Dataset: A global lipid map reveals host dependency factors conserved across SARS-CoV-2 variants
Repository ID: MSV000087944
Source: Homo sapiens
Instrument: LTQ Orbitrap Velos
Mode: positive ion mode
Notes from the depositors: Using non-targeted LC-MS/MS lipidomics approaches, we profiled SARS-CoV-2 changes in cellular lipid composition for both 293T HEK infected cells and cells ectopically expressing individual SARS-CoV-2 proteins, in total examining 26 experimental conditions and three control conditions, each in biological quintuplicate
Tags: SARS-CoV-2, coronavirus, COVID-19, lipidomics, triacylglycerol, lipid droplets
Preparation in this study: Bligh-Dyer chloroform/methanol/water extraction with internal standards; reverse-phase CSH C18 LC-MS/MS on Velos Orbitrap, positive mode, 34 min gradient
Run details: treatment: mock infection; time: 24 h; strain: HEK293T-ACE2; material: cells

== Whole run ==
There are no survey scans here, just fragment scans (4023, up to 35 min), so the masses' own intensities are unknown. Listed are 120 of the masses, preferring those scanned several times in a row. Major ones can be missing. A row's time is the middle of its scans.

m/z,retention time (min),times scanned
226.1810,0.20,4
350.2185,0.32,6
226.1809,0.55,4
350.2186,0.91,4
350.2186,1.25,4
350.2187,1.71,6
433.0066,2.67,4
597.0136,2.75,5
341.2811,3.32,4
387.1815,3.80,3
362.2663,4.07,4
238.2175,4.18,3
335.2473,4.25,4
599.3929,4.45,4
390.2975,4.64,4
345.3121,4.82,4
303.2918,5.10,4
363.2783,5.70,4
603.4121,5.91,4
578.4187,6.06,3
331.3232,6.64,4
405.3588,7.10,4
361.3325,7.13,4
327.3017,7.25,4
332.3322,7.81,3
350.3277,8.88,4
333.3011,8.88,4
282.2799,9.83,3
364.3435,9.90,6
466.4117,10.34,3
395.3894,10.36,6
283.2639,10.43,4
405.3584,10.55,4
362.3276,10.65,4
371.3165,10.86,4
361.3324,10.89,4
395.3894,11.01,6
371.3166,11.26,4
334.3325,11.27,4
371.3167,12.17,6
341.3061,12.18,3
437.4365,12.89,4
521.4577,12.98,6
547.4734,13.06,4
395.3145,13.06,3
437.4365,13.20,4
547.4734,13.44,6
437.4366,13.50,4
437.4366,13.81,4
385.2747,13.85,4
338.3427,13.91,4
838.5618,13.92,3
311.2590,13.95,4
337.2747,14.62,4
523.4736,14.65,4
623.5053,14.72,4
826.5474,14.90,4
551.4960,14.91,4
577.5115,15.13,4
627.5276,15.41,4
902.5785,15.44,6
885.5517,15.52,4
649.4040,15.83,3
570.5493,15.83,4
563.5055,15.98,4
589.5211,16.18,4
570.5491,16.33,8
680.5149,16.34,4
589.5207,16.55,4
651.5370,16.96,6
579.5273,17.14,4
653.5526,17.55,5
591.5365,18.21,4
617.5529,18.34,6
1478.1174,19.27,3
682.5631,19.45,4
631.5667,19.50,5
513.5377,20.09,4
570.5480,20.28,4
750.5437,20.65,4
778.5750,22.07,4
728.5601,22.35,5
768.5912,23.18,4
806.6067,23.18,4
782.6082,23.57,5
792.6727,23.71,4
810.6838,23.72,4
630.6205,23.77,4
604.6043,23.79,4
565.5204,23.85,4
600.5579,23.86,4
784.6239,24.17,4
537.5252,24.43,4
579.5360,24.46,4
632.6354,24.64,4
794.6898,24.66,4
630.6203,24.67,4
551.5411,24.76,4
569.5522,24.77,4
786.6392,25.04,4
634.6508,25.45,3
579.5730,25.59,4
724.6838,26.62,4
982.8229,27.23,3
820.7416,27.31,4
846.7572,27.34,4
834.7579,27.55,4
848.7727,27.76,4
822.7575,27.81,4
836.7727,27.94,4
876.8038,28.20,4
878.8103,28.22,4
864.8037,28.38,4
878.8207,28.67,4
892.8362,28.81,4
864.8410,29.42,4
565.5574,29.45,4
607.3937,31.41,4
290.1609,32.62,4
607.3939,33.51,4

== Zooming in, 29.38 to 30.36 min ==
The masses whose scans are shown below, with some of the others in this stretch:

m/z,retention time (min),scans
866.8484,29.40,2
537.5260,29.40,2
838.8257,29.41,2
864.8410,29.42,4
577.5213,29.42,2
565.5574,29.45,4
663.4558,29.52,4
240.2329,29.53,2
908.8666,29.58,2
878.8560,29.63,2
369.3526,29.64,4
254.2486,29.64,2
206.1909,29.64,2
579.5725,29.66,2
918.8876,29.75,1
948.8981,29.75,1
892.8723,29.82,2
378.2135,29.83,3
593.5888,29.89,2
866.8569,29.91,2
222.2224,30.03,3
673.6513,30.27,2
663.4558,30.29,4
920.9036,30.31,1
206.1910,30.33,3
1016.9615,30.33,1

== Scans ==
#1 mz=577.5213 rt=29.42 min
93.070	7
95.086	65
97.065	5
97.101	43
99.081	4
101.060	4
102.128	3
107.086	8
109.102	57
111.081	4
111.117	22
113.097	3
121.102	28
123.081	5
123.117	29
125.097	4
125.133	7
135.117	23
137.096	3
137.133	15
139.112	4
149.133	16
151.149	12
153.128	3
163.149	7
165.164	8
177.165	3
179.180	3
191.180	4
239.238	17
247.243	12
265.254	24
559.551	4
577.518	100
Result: The ion is C37H69O4+. Class: Glycerolipids.
Peaks:
- 93.070 C7H9+
- 95.086 C7H11+
- 97.065 C6H9O+
- 97.101 C7H13+
- 99.081 C6H11O+
- 101.060 C5H9O2+
- 107.086 C8H11+
- 109.102 C8H13+
- 111.081 C7H11O+
- 111.117 C8H15+
- 113.097 C7H13O+
- 121.102 C9H13+
- 123.081 C8H11O+
- 123.117 C9H15+
- 125.097 C8H13O+
- 125.133 C9H17+
- 135.117 C10H15+
- 137.096 C9H13O+
- 137.133 C10H17+
- 139.112 C9H15O+
- 149.133 C11H17+
- 151.149 C11H19+
- 153.128 C10H17O+
- 163.149 C12H19+
- 165.164 C12H21+
- 177.165 C13H21+
- 179.180 C13H23+
- 191.180 C14H23+
- 239.238 C16H31O+
- 247.243 C18H31+
- 265.254 C18H33O+
- 577.518 precursor

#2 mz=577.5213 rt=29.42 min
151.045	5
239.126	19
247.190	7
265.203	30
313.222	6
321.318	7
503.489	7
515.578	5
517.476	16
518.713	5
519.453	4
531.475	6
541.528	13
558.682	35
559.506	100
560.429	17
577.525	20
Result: Tentative composition C37H69O4+.

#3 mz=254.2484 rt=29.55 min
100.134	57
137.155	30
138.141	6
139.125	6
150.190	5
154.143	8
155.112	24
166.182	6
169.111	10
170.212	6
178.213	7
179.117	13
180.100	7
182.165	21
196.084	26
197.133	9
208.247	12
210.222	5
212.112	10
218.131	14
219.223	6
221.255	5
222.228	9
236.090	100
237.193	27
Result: Tentative composition C16H32NO+. Much of the strong signal is not assigned to this ion.

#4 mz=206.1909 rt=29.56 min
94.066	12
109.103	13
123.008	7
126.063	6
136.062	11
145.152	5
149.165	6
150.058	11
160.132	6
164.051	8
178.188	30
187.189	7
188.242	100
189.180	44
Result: Tentative composition C14H24N+. A better scan would help confirm this. Much of the strong signal is not assigned to this ion.

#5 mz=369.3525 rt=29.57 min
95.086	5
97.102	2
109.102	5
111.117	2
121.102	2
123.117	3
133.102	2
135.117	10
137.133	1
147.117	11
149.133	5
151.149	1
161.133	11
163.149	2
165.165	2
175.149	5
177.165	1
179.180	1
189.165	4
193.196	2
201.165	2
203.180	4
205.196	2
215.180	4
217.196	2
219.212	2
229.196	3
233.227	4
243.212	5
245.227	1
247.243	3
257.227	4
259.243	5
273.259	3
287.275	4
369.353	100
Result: The ion is C27H45+. Class: Steroids and steroid derivatives.
Peaks:
- 95.086 C7H11+
- 97.102 C7H13+
- 109.102 C8H13+
- 111.117 C8H15+
- 121.102 C9H13+
- 123.117 C9H15+
- 133.102 C10H13+
- 135.117 C10H15+
- 137.133 C10H17+
- 147.117 C11H15+
- 149.133 C11H17+
- 151.149 C11H19+
- 161.133 C12H17+
- 163.149 C12H19+
- 165.165 C12H21+
- 175.149 C13H19+
- 177.165 C13H21+
- 179.180 C13H23+
- 189.165 C14H21+
- 193.196 C14H25+
- 201.165 C15H21+
- 203.180 C15H23+
- 205.196 C15H25+
- 215.180 C16H23+
- 217.196 C16H25+
- 219.212 C16H27+
- 229.196 C17H25+
- 233.227 C17H29+
- 243.212 C18H27+
- 245.227 C18H29+
- 247.243 C18H31+
- 257.227 C19H29+
- 259.243 C19H31+
- 273.259 C20H33+ (C7H12 lost)
- 287.275 C21H35+ (C6H10 lost)
- 369.353 precursor

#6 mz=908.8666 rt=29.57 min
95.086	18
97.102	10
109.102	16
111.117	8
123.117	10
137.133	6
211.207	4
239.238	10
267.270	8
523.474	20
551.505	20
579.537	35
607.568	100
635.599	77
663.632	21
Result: Level 3: TG 54:0 | C57H110O6 | [M+NH4]+.
Peaks:
- 95.086 C7H11+
- 97.102 C7H13+
- 109.102 C8H13+
- 111.117 C8H15+
- 123.117 C9H15+
- 137.133 C10H17+
- 211.207 C14H27O+
- 239.238 C16H31O+
- 267.270 C18H35O+
- 523.474 C33H63O4+
- 551.505 C35H67O4+
- 579.537 C37H71O4+
- 607.568 C39H75O4+
- 635.599 C41H79O4+
- 663.632 C43H83O4+

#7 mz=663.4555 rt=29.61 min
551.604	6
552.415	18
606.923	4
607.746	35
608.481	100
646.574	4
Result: The ion is C42H64O4P+. A better scan would help confirm this.

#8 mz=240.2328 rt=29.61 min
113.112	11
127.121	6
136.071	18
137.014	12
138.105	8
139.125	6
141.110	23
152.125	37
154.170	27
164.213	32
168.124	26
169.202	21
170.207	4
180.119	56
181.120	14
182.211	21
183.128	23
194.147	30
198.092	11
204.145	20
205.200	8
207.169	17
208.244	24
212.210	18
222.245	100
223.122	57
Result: Tentative composition C15H30NO+. Much of the strong signal is not assigned to this ion.

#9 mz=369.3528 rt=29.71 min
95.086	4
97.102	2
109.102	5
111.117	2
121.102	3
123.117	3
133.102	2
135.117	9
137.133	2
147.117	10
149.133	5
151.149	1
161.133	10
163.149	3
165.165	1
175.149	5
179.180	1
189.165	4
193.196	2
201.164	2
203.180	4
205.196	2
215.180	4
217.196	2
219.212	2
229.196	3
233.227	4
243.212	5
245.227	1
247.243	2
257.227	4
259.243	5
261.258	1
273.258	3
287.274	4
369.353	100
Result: The ion is C27H45+. Class: Steroids and steroid derivatives.
Peaks:
- 95.086 C7H11+
- 97.102 C7H13+
- 109.102 C8H13+
- 111.117 C8H15+
- 121.102 C9H13+
- 123.117 C9H15+
- 133.102 C10H13+
- 135.117 C10H15+
- 137.133 C10H17+
- 147.117 C11H15+
- 149.133 C11H17+
- 151.149 C11H19+
- 161.133 C12H17+
- 163.149 C12H19+
- 165.165 C12H21+
- 175.149 C13H19+
- 179.180 C13H23+
- 189.165 C14H21+
- 193.196 C14H25+
- 201.164 C15H21+
- 203.180 C15H23+
- 205.196 C15H25+
- 215.180 C16H23+
- 217.196 C16H25+
- 219.212 C16H27+
- 229.196 C17H25+
- 233.227 C17H29+
- 243.212 C18H27+
- 245.227 C18H29+
- 247.243 C18H31+
- 257.227 C19H29+
- 259.243 C19H31+
- 261.258 C19H33+
- 273.258 C20H33+ (C7H12 lost)
- 287.274 C21H35+ (C6H10 lost)
- 369.353 precursor

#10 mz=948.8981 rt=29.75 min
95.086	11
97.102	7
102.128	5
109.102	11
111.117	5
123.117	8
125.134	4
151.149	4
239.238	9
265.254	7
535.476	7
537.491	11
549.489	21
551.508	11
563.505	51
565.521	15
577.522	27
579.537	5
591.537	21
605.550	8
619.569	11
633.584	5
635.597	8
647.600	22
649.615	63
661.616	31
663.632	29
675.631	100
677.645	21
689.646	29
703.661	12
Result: Lipid: TG 57:1 (C60H114O6, [M+NH4]+).
Peaks:
- 95.086 C7H11+
- 97.102 C7H13+
- 102.128 C6H16N+
- 109.102 C8H13+
- 111.117 C8H15+
- 123.117 C9H15+
- 125.134 C9H17+
- 151.149 C11H19+
- 239.238 C16H31O+
- 265.254 C18H33O+
- 535.476 C34H63O4+
- 537.491 C34H65O4+
- 549.489 C35H65O4+
- 551.508 C35H67O4+
- 563.505 C36H67O4+
- 565.521 C36H69O4+
- 577.522 C37H69O4+
- 579.537 C37H71O4+
- 591.537 C38H71O4+
- 605.550 C39H73O4+
- 619.569 C40H75O4+
- 633.584 C41H77O4+
- 635.597 C41H79O4+
- 647.600 C42H79O4+
- 649.615 C42H81O4+
- 661.616 C43H81O4+
- 663.632 C43H83O4+
- 675.631 C44H83O4+
- 677.645 C44H85O4+
- 689.646 C45H85O4+
- 703.661 C46H87O4+

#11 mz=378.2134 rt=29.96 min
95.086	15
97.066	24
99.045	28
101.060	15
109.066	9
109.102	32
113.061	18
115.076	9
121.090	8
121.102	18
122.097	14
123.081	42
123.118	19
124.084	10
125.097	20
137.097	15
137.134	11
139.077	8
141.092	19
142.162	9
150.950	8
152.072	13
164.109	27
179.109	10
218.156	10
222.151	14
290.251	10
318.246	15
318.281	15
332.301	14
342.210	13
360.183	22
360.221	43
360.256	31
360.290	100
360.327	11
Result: Small ions: 164.109 C10H14NO+, 152.072 C8H10NO2+, 141.092 C8H13O2+, 139.077 C8H11O2+, 137.134 C10H17+, 137.097 C9H13O+, 125.097 C8H13O+, 123.118 C9H15+, 122.097 C8H12N+, 121.102 C9H13+, 115.076 C6H11O2+, 113.061 C6H9O2+, 109.102 C8H13+, 109.066 C7H9O+, 101.060 C5H9O2+, 99.045 C5H7O2+, 97.066 C6H9O+, 95.086 C7H11+. Formula: undetermined. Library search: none.

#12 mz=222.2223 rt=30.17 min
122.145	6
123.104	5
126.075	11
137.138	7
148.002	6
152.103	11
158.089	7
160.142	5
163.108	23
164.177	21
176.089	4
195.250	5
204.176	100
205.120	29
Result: Tentative composition C15H28N+. Much of the strong signal is not assigned to this ion.

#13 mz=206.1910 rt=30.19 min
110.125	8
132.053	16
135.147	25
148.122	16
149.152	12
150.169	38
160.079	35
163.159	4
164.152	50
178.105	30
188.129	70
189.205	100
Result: Tentative composition C14H24N+. A better scan would help confirm this. Much of the strong signal is not assigned to this ion.

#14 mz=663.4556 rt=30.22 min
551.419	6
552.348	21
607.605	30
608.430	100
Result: The ion is C42H64O4P+. A better scan would help confirm this.

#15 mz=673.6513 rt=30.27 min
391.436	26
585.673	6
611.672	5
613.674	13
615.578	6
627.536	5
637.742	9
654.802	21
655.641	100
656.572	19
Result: Tentative composition C45H85O3+.
Peaks:
- 655.641 C45H83O2+ (H2O lost)

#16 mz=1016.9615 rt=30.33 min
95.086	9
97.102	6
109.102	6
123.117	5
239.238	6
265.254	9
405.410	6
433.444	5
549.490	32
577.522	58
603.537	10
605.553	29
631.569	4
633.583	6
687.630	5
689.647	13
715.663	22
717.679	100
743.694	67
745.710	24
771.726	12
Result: Lipid: TG 62:2 (C65H122O6, [M+NH4]+).
Peaks:
- 95.086 C7H11+
- 97.102 C7H13+
- 109.102 C8H13+
- 123.117 C9H15+
- 239.238 C16H31O+
- 265.254 C18H33O+
- 405.410 C28H53O+
- 433.444 C30H57O+
- 577.522 C37H69O4+
- 603.537 C39H71O4+
- 605.553 C39H73O4+
- 631.569 C41H75O4+
- 633.583 C41H77O4+
- 687.630 C45H83O4+
- 689.647 C45H85O4+
- 715.663 C47H87O4+
- 717.679 C47H89O4+
- 743.694 C49H91O4+
- 745.710 C49H93O4+
- 771.726 C51H95O4+

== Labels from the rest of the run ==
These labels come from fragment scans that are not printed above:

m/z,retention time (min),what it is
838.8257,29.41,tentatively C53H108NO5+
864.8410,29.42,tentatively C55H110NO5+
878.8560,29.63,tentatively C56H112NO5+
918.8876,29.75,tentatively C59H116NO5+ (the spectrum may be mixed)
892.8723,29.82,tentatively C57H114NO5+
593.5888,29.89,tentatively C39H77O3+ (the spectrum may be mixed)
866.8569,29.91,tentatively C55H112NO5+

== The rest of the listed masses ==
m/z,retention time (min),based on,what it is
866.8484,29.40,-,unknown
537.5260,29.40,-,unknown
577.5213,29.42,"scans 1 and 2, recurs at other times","C37H69O4+ (perhaps background, or a peak's tail)"
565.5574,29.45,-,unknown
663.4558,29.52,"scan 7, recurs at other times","probably C42H64O4P+ (perhaps background, or a peak's tail)"
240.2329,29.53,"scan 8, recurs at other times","tentatively C15H30NO+ (the spectrum may be mixed) (perhaps background, or a peak's tail)"
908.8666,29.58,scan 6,"TG 54:0, C57H110O6 [M+NH4]+"
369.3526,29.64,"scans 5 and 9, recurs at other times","C27H45+ (perhaps background, or a peak's tail)"
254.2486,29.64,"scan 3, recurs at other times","tentatively C16H32NO+ (the spectrum may be mixed) (perhaps background, or a peak's tail)"
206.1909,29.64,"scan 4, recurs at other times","tentatively C14H24N+ (the spectrum may be mixed) (perhaps background, or a peak's tail)"
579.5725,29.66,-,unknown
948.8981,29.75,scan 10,"TG 57:1, C60H114O6 [M+NH4]+"
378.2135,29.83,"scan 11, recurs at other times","unknown (perhaps background, or a peak's tail)"
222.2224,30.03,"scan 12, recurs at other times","tentatively C15H28N+ (the spectrum may be mixed) (perhaps background, or a peak's tail)"
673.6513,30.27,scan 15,tentatively C45H85O3+
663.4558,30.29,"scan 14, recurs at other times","probably C42H64O4P+ (perhaps background, or a peak's tail)"
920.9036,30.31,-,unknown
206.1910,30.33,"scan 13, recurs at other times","tentatively C14H24N+ (the spectrum may be mixed) (perhaps background, or a peak's tail)"
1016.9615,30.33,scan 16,"TG 62:2, C65H122O6 [M+NH4]+"